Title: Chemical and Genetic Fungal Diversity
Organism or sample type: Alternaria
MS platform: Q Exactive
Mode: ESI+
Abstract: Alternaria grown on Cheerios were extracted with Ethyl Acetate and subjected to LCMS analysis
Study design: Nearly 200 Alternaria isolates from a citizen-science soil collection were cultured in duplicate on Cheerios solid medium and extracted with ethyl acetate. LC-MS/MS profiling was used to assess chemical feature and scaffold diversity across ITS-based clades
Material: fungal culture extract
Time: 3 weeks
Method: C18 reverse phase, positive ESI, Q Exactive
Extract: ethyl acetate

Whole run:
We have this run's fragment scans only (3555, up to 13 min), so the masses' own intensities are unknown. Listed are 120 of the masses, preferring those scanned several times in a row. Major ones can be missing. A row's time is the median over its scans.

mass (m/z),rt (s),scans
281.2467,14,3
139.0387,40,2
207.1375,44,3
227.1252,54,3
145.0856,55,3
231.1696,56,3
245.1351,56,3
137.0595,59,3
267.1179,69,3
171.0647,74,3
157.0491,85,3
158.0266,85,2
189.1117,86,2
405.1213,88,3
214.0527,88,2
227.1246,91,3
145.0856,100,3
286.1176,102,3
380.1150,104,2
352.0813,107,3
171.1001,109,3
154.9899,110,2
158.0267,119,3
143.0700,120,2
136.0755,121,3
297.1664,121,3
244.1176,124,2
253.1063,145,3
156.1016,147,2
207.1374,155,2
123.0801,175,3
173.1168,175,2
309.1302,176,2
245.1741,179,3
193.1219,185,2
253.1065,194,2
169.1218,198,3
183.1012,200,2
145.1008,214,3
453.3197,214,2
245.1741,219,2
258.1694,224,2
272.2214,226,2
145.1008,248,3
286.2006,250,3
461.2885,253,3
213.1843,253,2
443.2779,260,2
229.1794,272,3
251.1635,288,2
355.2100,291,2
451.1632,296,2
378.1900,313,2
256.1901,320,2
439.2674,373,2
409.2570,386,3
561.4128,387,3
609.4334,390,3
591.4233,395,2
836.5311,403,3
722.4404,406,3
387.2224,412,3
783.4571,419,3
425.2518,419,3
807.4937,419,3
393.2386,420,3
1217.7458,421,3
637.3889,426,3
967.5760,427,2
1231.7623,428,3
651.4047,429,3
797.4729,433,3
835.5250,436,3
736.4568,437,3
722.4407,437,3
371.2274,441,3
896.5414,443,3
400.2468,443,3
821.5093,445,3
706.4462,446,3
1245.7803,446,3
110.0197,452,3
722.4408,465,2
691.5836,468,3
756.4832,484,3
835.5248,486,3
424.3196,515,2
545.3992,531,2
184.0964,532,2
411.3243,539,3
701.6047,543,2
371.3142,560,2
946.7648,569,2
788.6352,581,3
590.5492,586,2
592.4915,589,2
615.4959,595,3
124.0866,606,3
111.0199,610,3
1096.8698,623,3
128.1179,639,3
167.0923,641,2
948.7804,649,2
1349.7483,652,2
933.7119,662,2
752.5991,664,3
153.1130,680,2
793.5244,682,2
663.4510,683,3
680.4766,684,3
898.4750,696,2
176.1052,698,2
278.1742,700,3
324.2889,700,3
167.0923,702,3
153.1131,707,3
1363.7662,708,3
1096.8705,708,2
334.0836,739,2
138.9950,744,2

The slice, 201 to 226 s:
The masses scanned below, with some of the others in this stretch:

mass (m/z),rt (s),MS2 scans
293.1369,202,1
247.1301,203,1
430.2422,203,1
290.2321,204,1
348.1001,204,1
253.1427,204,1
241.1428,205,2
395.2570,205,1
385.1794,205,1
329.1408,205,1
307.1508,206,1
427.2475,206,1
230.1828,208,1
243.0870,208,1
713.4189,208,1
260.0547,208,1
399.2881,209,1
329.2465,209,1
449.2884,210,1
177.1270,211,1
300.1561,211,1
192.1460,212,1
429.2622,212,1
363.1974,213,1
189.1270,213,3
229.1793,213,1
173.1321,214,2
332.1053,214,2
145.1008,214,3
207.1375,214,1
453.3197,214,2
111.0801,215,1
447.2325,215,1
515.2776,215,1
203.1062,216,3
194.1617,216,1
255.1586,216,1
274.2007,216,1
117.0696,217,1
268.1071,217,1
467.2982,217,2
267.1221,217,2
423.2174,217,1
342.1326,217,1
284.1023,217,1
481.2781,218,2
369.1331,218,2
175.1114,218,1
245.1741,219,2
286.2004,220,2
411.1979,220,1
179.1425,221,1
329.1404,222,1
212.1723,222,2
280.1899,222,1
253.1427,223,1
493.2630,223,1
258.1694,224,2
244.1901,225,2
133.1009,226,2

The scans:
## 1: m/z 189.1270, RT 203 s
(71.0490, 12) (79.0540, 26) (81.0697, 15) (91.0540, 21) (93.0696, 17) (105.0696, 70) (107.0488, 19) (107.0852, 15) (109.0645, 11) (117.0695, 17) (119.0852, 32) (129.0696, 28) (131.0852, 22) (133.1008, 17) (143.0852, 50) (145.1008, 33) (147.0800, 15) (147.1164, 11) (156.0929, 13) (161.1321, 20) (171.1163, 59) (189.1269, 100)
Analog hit: Dihydrojasmonic Acid | CCCCCC1C(=O)CCC1CC(=O)O | [M+H-2H2O]+ | delta +12.0000 | +C. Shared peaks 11, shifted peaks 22. Ion formula C13H17O+. The formula is firmer than the structure.
Fragment ions: m/z 189.1269 C13H17O+ (precursor); m/z 171.1163 C13H15+; m/z 161.1321 C12H17+; m/z 156.0929 C12H12+•; m/z 147.1164 C11H15+; m/z 147.0800 C10H11O+; m/z 145.1008 C11H13+; m/z 143.0852 C11H11+; m/z 133.1008 C10H13+; m/z 131.0852 C10H11+; m/z 129.0696 C10H9+; m/z 119.0852 C9H11+; m/z 117.0695 C9H9+; m/z 109.0645 C7H9O+; m/z 107.0852 C8H11+; m/z 107.0488 C7H7O+; m/z 105.0696 C8H9+; m/z 93.0696 C7H9+; m/z 91.0540 C7H7+; m/z 81.0697 C6H9+; m/z 79.0540 C6H7+; m/z 71.0490 C4H7O+

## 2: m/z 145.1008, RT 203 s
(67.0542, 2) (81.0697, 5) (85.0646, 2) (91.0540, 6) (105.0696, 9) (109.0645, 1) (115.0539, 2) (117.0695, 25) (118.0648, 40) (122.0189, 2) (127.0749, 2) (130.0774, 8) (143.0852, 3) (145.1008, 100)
Composition C11H13+; not identified further.
Fragment ions: m/z 145.1008 C11H13+ (precursor); m/z 130.0774 C10H10+•; m/z 117.0695 C9H9+; m/z 115.0539 C9H7+; m/z 105.0696 C8H9+; m/z 91.0540 C7H7+; m/z 81.0697 C6H9+; m/z 67.0542 C5H7+

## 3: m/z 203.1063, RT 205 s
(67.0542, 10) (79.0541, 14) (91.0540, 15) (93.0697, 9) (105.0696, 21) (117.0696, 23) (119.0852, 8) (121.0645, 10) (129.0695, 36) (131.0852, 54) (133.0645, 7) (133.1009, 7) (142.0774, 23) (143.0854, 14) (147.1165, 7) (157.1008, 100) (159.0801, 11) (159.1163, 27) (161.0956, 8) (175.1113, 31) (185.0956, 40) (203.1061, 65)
Composition C13H15O2+; not identified further.
Fragment ions: m/z 203.1061 C13H15O2+ (precursor); m/z 185.0956 C13H13O+; m/z 175.1113 C12H15O+; m/z 161.0956 C11H13O+; m/z 159.1163 C12H15+; m/z 159.0801 C11H11O+; m/z 157.1008 C12H13+; m/z 147.1165 C11H15+; m/z 143.0854 C11H11+; m/z 142.0774 C11H10+•; m/z 133.1009 C10H13+; m/z 133.0645 C9H9O+; m/z 131.0852 C10H11+; m/z 129.0695 C10H9+; m/z 121.0645 C8H9O+; m/z 119.0852 C9H11+; m/z 117.0696 C9H9+; m/z 105.0696 C8H9+; m/z 93.0697 C7H9+; m/z 91.0540 C7H7+; m/z 79.0541 C6H7+; m/z 67.0542 C5H7+

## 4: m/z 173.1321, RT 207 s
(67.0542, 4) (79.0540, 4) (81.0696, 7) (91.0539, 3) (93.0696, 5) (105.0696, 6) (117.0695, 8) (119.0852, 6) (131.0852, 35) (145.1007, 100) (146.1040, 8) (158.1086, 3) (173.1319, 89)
Composition C13H17+; not identified further.
Fragment ions: m/z 173.1319 C13H17+ (precursor); m/z 145.1007 C11H13+; m/z 131.0852 C10H11+; m/z 119.0852 C9H11+; m/z 117.0695 C9H9+; m/z 105.0696 C8H9+; m/z 93.0696 C7H9+; m/z 81.0696 C6H9+; m/z 67.0542 C5H7+

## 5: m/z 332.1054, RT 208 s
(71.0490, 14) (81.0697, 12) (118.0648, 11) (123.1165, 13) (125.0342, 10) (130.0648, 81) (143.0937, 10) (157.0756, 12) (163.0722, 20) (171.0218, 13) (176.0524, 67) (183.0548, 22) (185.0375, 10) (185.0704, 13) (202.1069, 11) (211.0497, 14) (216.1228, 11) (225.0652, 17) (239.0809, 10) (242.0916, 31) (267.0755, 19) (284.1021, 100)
C16H18N3O3S+; most likely C16H17N3O3S as [M+H]+. No structure assigned. Class: Indoles and derivatives.
Chance of each structure for C16H17N3O3S [M+H]+: CSC1(Cc2c[nH]c3ccccc23)NC(=O)C(C(C)=O)NC1=O (in silico), p=11%; CSC1(CO)C(=O)NC(=Cc2c[nH]c3ccccc23)C(=O)N1C, p=5%; something else, p=84%
Fragment ions: m/z 284.1021 C15H14N3O3+; m/z 267.0755 C15H11N2O3+; m/z 242.0916 C13H12N3O2+; m/z 239.0809 C14H11N2O2+; m/z 225.0652 C13H9N2O2+; m/z 211.0497 C12H7N2O2+; m/z 185.0704 C11H9N2O+; m/z 183.0548 C11H7N2O+; m/z 176.0524 C10H10NS+; m/z 157.0756 C10H9N2+; m/z 130.0648 C9H8N+; m/z 125.0342 C5H5N2O2+; m/z 118.0648 C8H8N+; m/z 81.0697 C6H9+; m/z 71.0490 C4H7O+

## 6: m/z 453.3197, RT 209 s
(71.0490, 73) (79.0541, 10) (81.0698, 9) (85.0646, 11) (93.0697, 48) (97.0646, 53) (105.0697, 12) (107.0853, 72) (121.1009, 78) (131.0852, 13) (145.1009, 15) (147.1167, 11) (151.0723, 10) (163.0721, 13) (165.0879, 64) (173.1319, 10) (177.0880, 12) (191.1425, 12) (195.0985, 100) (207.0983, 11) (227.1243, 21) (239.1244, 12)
Best ion formula, uncertain: C26H45O6+.
Fragment ions: m/z 191.1425 C13H19O+; m/z 173.1319 C13H17+; m/z 147.1167 C11H15+; m/z 145.1009 C11H13+; m/z 131.0852 C10H11+; m/z 107.0853 C8H11+; m/z 105.0697 C8H9+; m/z 97.0646 C6H9O+; m/z 93.0697 C7H9+; m/z 85.0646 C5H9O+; m/z 81.0698 C6H9+; m/z 79.0541 C6H7+; m/z 71.0490 C4H7O+

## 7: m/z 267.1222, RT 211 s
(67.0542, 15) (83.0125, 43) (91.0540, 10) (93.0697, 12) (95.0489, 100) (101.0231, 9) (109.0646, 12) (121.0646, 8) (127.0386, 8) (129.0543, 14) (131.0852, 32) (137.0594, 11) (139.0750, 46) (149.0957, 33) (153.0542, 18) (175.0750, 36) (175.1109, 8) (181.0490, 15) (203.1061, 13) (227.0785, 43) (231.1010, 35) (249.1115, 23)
Composition C14H19O5+; not identified further.
Fragment ions: m/z 249.1115 C14H17O4+; m/z 231.1010 C14H15O3+; m/z 203.1061 C13H15O2+; m/z 181.0490 C9H9O4+; m/z 175.1109 C12H15O+; m/z 175.0750 C11H11O2+; m/z 153.0542 C8H9O3+; m/z 149.0957 C10H13O+; m/z 139.0750 C8H11O2+; m/z 137.0594 C8H9O2+; m/z 131.0852 C10H11+; m/z 129.0543 C6H9O3+; m/z 127.0386 C6H7O3+; m/z 121.0646 C8H9O+; m/z 109.0646 C7H9O+; m/z 101.0231 C4H5O3+; m/z 95.0489 C6H7O+; m/z 93.0697 C7H9+; m/z 91.0540 C7H7+; m/z 83.0125 C4H3O2+; m/z 67.0542 C5H7+

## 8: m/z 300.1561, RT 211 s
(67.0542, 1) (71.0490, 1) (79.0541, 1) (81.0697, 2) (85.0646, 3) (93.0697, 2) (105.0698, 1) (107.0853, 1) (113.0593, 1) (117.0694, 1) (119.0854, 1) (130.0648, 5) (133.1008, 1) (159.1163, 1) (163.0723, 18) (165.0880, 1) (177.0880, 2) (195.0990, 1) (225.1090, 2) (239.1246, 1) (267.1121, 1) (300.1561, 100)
Best ion formula, uncertain: C16H23NNaO3+.
Fragment ions: m/z 300.1561 C16H23NNaO3+ (precursor); m/z 195.0990 C9H16NaO3+; m/z 177.0880 C9H14NaO2+; m/z 165.0880 C8H14NaO2+; m/z 163.0723 C8H12NaO2+; m/z 159.1163 C12H15+; m/z 133.1008 C10H13+; m/z 130.0648 C9H8N+; m/z 119.0854 C9H11+; m/z 117.0694 C9H9+; m/z 113.0593 C6H9O2+; m/z 107.0853 C8H11+; m/z 105.0698 C8H9+; m/z 93.0697 C7H9+; m/z 85.0646 C5H9O+; m/z 81.0697 C6H9+; m/z 79.0541 C6H7+; m/z 71.0490 C4H7O+; m/z 67.0542 C5H7+

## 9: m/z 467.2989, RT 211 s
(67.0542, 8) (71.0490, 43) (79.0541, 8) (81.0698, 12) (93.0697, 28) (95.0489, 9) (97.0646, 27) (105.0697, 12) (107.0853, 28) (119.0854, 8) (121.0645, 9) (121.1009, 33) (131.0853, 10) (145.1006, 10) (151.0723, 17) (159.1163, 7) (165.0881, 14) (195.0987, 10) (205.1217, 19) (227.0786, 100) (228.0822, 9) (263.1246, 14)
Best ion formula, uncertain: C26H43O7+.
Fragment ions: m/z 205.1217 C13H17O2+; m/z 159.1163 C12H15+; m/z 145.1006 C11H13+; m/z 131.0853 C10H11+; m/z 121.0645 C8H9O+; m/z 119.0854 C9H11+; m/z 107.0853 C8H11+; m/z 105.0697 C8H9+; m/z 97.0646 C6H9O+; m/z 95.0489 C6H7O+; m/z 93.0697 C7H9+; m/z 81.0698 C6H9+; m/z 79.0541 C6H7+; m/z 71.0490 C4H7O+; m/z 67.0542 C5H7+

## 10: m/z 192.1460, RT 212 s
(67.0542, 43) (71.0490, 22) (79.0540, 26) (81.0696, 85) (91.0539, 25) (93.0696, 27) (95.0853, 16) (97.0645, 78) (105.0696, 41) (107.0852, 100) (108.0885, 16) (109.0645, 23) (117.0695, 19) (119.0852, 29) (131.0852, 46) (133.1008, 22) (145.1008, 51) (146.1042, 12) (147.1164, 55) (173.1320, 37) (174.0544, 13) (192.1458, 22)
Composition C13H19O+; not identified further. What was isolated is the M+1 isotope of that ion.

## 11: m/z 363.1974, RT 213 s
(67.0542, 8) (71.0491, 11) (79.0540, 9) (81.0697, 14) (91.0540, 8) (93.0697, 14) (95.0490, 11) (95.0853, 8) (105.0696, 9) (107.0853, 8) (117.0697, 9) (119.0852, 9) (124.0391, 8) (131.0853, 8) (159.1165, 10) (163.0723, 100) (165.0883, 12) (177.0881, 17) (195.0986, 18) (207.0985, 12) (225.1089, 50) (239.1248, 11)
C13H27N6O6+; most likely C13H26N6O6 as [M+H]+. No structure assigned. Class: Organonitrogen compounds. This scan alone may not settle the call.
Chance of each structure for C13H26N6O6 [M+H]+: COCN(CO)c1nc(N(CO)COC)nc(N(COC)COC)n1, p=38%; COCN(COC)c1nc(N(CO)CO)nc(N(COC)COC)n1, p=17%; COCN(CO)c1nc(N(COC)COC)nc(N(CO)C(C)O)n1, p=3%; something else, p=42%
Fragment ions: m/z 239.1248 C11H17N3O3+•; m/z 195.0986 C7H11N6O+; m/z 177.0881 C7H9N6+; m/z 165.0883 C6H9N6+; m/z 163.0723 C6H7N6+; m/z 124.0391 C6H6NO2+; m/z 119.0852 C9H11+; m/z 117.0697 C9H9+; m/z 107.0853 C8H11+; m/z 105.0696 C8H9+; m/z 95.0853 C7H11+; m/z 95.0490 C6H7O+; m/z 93.0697 C7H9+; m/z 91.0540 C7H7+; m/z 81.0697 C6H9+; m/z 79.0540 C6H7+; m/z 71.0491 C4H7O+; m/z 67.0542 C5H7+

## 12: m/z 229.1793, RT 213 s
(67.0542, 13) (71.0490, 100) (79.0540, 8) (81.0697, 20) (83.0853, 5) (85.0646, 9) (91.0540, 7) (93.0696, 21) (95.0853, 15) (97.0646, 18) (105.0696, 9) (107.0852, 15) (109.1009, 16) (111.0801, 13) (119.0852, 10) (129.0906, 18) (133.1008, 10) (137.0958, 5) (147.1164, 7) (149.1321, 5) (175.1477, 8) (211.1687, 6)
C13H25O3+; most likely C13H24O3 as [M+H]+. No structure assigned.
Fragment ions: m/z 211.1687 C13H23O2+; m/z 175.1477 C13H19+; m/z 149.1321 C11H17+; m/z 147.1164 C11H15+; m/z 133.1008 C10H13+; m/z 129.0906 C7H13O2+; m/z 119.0852 C9H11+; m/z 111.0801 C7H11O+; m/z 109.1009 C8H13+; m/z 107.0852 C8H11+; m/z 105.0696 C8H9+; m/z 97.0646 C6H9O+; m/z 95.0853 C7H11+; m/z 93.0696 C7H9+; m/z 91.0540 C7H7+; m/z 85.0646 C5H9O+; m/z 83.0853 C6H11+; m/z 81.0697 C6H9+; m/z 79.0540 C6H7+; m/z 71.0490 C4H7O+; m/z 67.0542 C5H7+

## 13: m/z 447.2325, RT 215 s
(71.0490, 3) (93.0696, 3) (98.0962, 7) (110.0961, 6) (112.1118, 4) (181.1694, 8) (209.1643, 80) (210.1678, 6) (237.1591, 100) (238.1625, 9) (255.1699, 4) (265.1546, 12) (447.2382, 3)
Low-mass fragments fit 110.0961 C7H12N+, 98.0962 C6H12N+. Formula candidates: C20H35N2O9+, score 0.42. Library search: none.

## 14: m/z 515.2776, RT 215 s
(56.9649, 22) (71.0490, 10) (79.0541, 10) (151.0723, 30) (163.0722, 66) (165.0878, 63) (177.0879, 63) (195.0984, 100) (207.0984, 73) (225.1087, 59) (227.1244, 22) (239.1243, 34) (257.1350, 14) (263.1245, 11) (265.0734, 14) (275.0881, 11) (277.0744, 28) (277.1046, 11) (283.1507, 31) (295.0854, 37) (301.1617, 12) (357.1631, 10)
Low-mass fragments fit 79.0541 C6H7+, 71.0490 C4H7O+. No confident formula. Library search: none.

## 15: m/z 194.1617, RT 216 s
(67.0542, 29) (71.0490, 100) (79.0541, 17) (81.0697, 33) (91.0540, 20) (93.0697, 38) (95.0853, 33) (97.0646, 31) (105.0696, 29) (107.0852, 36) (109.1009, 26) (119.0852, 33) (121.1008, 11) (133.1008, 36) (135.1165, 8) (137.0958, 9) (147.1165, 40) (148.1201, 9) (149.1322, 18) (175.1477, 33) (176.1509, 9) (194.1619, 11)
Composition C13H21O+; not identified further. What was isolated is the M+1 isotope of that ion.

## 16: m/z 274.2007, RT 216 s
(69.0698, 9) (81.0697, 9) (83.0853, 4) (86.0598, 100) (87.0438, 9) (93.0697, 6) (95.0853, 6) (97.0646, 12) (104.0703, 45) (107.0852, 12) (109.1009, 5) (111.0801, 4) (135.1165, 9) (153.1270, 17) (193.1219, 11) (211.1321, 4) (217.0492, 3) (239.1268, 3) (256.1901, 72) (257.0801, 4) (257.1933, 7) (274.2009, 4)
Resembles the [M+H]+ spectrum of 3-hydroxynonanoyl GABA (CCCCCCC(O)CC(=O)NCCCC(=O)O, m/z 260.1856); the precursor differs by +CH2. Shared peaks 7, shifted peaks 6. Likely C14H27NO4, observed as [M+H]+. The link is tentative.
Fragment ions: m/z 274.2009 C14H28NO4+ (precursor); m/z 256.1901 C14H26NO3+; m/z 153.1270 C10H17O+; m/z 135.1165 C10H15+; m/z 111.0801 C7H11O+; m/z 109.1009 C8H13+; m/z 107.0852 C8H11+; m/z 104.0703 C4H10NO2+; m/z 97.0646 C6H9O+; m/z 95.0853 C7H11+; m/z 93.0697 C7H9+; m/z 87.0438 C4H7O2+; m/z 86.0598 C4H8NO+; m/z 83.0853 C6H11+; m/z 81.0697 C6H9+; m/z 69.0698 C5H9+

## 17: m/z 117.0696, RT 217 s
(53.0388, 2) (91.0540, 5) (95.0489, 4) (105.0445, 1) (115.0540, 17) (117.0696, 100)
Composition C9H9+; not identified further.

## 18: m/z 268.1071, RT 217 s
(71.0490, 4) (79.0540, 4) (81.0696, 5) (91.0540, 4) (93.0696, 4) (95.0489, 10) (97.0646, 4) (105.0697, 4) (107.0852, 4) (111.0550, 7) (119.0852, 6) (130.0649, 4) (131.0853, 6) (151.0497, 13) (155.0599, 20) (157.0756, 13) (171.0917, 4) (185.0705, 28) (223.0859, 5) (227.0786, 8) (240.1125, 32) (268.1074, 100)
C15H14N3O2+; most likely C15H13N3O2 as [M+H]+. No structure assigned.
Fragment ions: m/z 268.1074 C15H14N3O2+ (precursor); m/z 240.1125 C14H14N3O+; m/z 223.0859 C14H11N2O+; m/z 185.0705 C11H9N2O+; m/z 171.0917 C11H11N2+; m/z 157.0756 C10H9N2+; m/z 155.0599 C10H7N2+; m/z 151.0497 C7H7N2O2+; m/z 131.0853 C10H11+; m/z 130.0649 C9H8N+; m/z 119.0852 C9H11+; m/z 111.0550 C5H7N2O+; m/z 105.0697 C8H9+; m/z 97.0646 C6H9O+; m/z 95.0489 C6H7O+; m/z 93.0696 C7H9+; m/z 91.0540 C7H7+; m/z 81.0696 C6H9+; m/z 79.0540 C6H7+; m/z 71.0490 C4H7O+

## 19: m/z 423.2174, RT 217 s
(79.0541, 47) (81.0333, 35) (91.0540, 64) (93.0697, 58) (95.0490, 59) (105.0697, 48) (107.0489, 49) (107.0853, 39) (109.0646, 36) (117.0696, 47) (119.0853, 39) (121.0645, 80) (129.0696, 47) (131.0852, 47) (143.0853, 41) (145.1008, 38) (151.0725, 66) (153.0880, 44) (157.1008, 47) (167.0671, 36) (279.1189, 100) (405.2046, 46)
Best ion formula, uncertain: C23H32FO6+.
Fragment ions: m/z 405.2046 C23H30FO5+; m/z 157.1008 C12H13+; m/z 145.1008 C11H13+; m/z 143.0853 C11H11+; m/z 131.0852 C10H11+; m/z 129.0696 C10H9+; m/z 121.0645 C8H9O+; m/z 119.0853 C9H11+; m/z 117.0696 C9H9+; m/z 109.0646 C7H9O+; m/z 107.0853 C8H11+; m/z 107.0489 C7H7O+; m/z 105.0697 C8H9+; m/z 95.0490 C6H7O+; m/z 93.0697 C7H9+; m/z 91.0540 C7H7+; m/z 81.0333 C5H5O+; m/z 79.0541 C6H7+

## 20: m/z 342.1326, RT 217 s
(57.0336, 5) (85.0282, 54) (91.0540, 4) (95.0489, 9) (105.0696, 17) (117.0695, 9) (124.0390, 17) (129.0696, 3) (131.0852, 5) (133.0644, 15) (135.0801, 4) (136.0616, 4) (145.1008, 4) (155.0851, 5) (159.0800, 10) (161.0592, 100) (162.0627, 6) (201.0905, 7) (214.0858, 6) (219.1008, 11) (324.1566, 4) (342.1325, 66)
Formula candidates: C19H20NO5+, score 0.87. Assuming C19H20NO5+: fragment formulas: 219.1008 C13H15O3+, 214.0858 C13H12NO2+, 201.0905 C13H13O2+, 161.0592 C10H9O2+, 159.0800 C11H11O+, 155.0851 C12H11+, 133.0644 C9H9O+, 131.0852 C10H11+, 124.0390 C6H6NO2+, 117.0695 C9H9+, 105.0696 C8H9+, 95.0489 C6H7O+, 91.0540 C7H7+, 85.0282 C4H5O2+, 57.0336 C3H5O+. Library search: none.

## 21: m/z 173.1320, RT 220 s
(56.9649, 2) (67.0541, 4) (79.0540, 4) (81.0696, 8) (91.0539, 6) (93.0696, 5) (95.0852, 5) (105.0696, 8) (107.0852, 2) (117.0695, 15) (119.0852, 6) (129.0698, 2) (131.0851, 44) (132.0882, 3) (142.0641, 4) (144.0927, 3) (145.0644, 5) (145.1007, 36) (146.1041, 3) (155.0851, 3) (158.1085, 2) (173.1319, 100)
Composition C13H17+; not identified further.
Fragment ions: m/z 173.1319 C13H17+ (precursor); m/z 145.1007 C11H13+; m/z 131.0851 C10H11+; m/z 129.0698 C10H9+; m/z 119.0852 C9H11+; m/z 117.0695 C9H9+; m/z 107.0852 C8H11+; m/z 105.0696 C8H9+; m/z 95.0852 C7H11+; m/z 93.0696 C7H9+; m/z 91.0539 C7H7+; m/z 81.0696 C6H9+; m/z 79.0540 C6H7+; m/z 67.0541 C5H7+

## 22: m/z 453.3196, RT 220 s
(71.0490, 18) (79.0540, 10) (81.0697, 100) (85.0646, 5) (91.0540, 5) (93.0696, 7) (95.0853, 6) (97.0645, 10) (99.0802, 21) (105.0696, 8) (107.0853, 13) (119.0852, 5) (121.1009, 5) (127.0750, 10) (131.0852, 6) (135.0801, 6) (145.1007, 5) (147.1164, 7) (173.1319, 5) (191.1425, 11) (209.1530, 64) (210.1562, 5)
Composition C26H45O6+; not identified further.
Fragment ions: m/z 209.1530 C13H21O2+; m/z 191.1425 C13H19O+; m/z 173.1319 C13H17+; m/z 147.1164 C11H15+; m/z 145.1007 C11H13+; m/z 135.0801 C9H11O+; m/z 131.0852 C10H11+; m/z 127.0750 C7H11O2+; m/z 119.0852 C9H11+; m/z 107.0853 C8H11+; m/z 105.0696 C8H9+; m/z 99.0802 C6H11O+; m/z 97.0645 C6H9O+; m/z 95.0853 C7H11+; m/z 93.0696 C7H9+; m/z 91.0540 C7H7+; m/z 85.0646 C5H9O+; m/z 81.0697 C6H9+; m/z 79.0540 C6H7+; m/z 71.0490 C4H7O+

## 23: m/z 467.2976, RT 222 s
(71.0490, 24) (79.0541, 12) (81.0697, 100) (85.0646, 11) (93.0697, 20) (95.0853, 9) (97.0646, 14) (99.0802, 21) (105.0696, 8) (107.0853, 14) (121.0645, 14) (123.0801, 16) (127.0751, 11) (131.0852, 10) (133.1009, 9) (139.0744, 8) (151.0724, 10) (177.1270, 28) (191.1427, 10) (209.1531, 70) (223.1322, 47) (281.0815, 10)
Best ion formula, uncertain: C26H43O7+. This scan alone may not settle the call.
Fragment ions: m/z 223.1322 C13H19O3+; m/z 209.1531 C13H21O2+; m/z 191.1427 C13H19O+; m/z 177.1270 C12H17O+; m/z 139.0744 C8H11O2+; m/z 133.1009 C10H13+; m/z 131.0852 C10H11+; m/z 127.0751 C7H11O2+; m/z 123.0801 C8H11O+; m/z 121.0645 C8H9O+; m/z 107.0853 C8H11+; m/z 105.0696 C8H9+; m/z 99.0802 C6H11O+; m/z 97.0646 C6H9O+; m/z 95.0853 C7H11+; m/z 93.0697 C7H9+; m/z 85.0646 C5H9O+; m/z 81.0697 C6H9+; m/z 79.0541 C6H7+; m/z 71.0490 C4H7O+

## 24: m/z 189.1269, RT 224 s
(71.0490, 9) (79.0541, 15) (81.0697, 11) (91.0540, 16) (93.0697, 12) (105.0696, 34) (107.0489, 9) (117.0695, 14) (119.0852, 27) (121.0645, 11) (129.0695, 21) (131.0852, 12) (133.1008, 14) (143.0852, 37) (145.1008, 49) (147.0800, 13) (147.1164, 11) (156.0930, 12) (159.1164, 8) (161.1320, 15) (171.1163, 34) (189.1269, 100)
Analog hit: Dihydrojasmonic Acid | CCCCCC1C(=O)CCC1CC(=O)O | [M+H-2H2O]+ | delta +12.0000 | +C. (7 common, 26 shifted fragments) That gives C13H17O+. The link is tentative.
Fragment ions: m/z 189.1269 C13H17O+ (precursor); m/z 171.1163 C13H15+; m/z 161.1320 C12H17+; m/z 159.1164 C12H15+; m/z 156.0930 C12H12+•; m/z 147.1164 C11H15+; m/z 147.0800 C10H11O+; m/z 145.1008 C11H13+; m/z 143.0852 C11H11+; m/z 133.1008 C10H13+; m/z 131.0852 C10H11+; m/z 129.0695 C10H9+; m/z 121.0645 C8H9O+; m/z 119.0852 C9H11+; m/z 117.0695 C9H9+; m/z 107.0489 C7H7O+; m/z 105.0696 C8H9+; m/z 93.0697 C7H9+; m/z 91.0540 C7H7+; m/z 81.0697 C6H9+; m/z 79.0541 C6H7+; m/z 71.0490 C4H7O+

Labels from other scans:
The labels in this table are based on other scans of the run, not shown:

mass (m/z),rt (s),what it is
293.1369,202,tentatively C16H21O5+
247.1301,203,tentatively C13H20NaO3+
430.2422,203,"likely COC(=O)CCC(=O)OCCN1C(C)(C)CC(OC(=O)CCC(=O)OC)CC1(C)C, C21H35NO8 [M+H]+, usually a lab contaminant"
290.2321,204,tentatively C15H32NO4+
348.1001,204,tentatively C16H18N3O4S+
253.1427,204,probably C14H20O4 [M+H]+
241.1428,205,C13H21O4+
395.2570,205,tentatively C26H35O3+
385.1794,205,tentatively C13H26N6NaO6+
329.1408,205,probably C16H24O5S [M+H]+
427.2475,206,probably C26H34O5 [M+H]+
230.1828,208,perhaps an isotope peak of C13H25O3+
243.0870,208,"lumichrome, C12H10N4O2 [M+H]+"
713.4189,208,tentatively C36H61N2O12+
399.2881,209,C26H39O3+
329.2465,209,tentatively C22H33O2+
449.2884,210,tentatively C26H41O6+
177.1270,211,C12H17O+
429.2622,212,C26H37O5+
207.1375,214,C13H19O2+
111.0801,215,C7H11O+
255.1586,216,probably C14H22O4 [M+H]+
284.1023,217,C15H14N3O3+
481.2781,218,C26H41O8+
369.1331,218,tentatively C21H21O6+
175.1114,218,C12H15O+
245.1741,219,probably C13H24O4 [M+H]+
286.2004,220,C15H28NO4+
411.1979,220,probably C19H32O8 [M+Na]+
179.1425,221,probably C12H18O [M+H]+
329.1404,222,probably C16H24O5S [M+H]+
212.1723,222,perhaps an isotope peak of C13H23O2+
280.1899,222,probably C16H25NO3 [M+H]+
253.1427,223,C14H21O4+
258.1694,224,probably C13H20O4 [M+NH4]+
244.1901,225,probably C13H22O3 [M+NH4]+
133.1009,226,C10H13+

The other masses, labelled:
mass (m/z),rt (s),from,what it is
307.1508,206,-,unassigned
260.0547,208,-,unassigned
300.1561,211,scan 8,tentatively C16H23NNaO3+
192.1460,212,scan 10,perhaps an isotope peak of C13H19O+
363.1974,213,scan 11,probably C13H26N6O6 [M+H]+
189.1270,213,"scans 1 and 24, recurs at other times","C13H17O+ (perhaps background, or a peak's tail)"
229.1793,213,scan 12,probably C13H24O3 [M+H]+
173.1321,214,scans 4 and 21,C13H17+
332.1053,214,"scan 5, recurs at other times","probably C16H17N3O3S [M+H]+ (perhaps background, or a peak's tail)"
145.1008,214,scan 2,C11H13+
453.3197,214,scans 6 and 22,tentatively C26H45O6+
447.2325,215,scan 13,unassigned
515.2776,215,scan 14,unassigned
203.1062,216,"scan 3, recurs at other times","C13H15O2+ (perhaps background, or a peak's tail)"
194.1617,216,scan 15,perhaps an isotope peak of C13H21O+
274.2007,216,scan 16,probably C14H27NO4 [M+H]+
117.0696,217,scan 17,probably C9H9+
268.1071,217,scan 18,probably C15H13N3O2 [M+H]+
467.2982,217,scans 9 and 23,tentatively C26H43O7+
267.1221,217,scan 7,C14H19O5+
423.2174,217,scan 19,tentatively C23H32FO6+
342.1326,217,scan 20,unassigned
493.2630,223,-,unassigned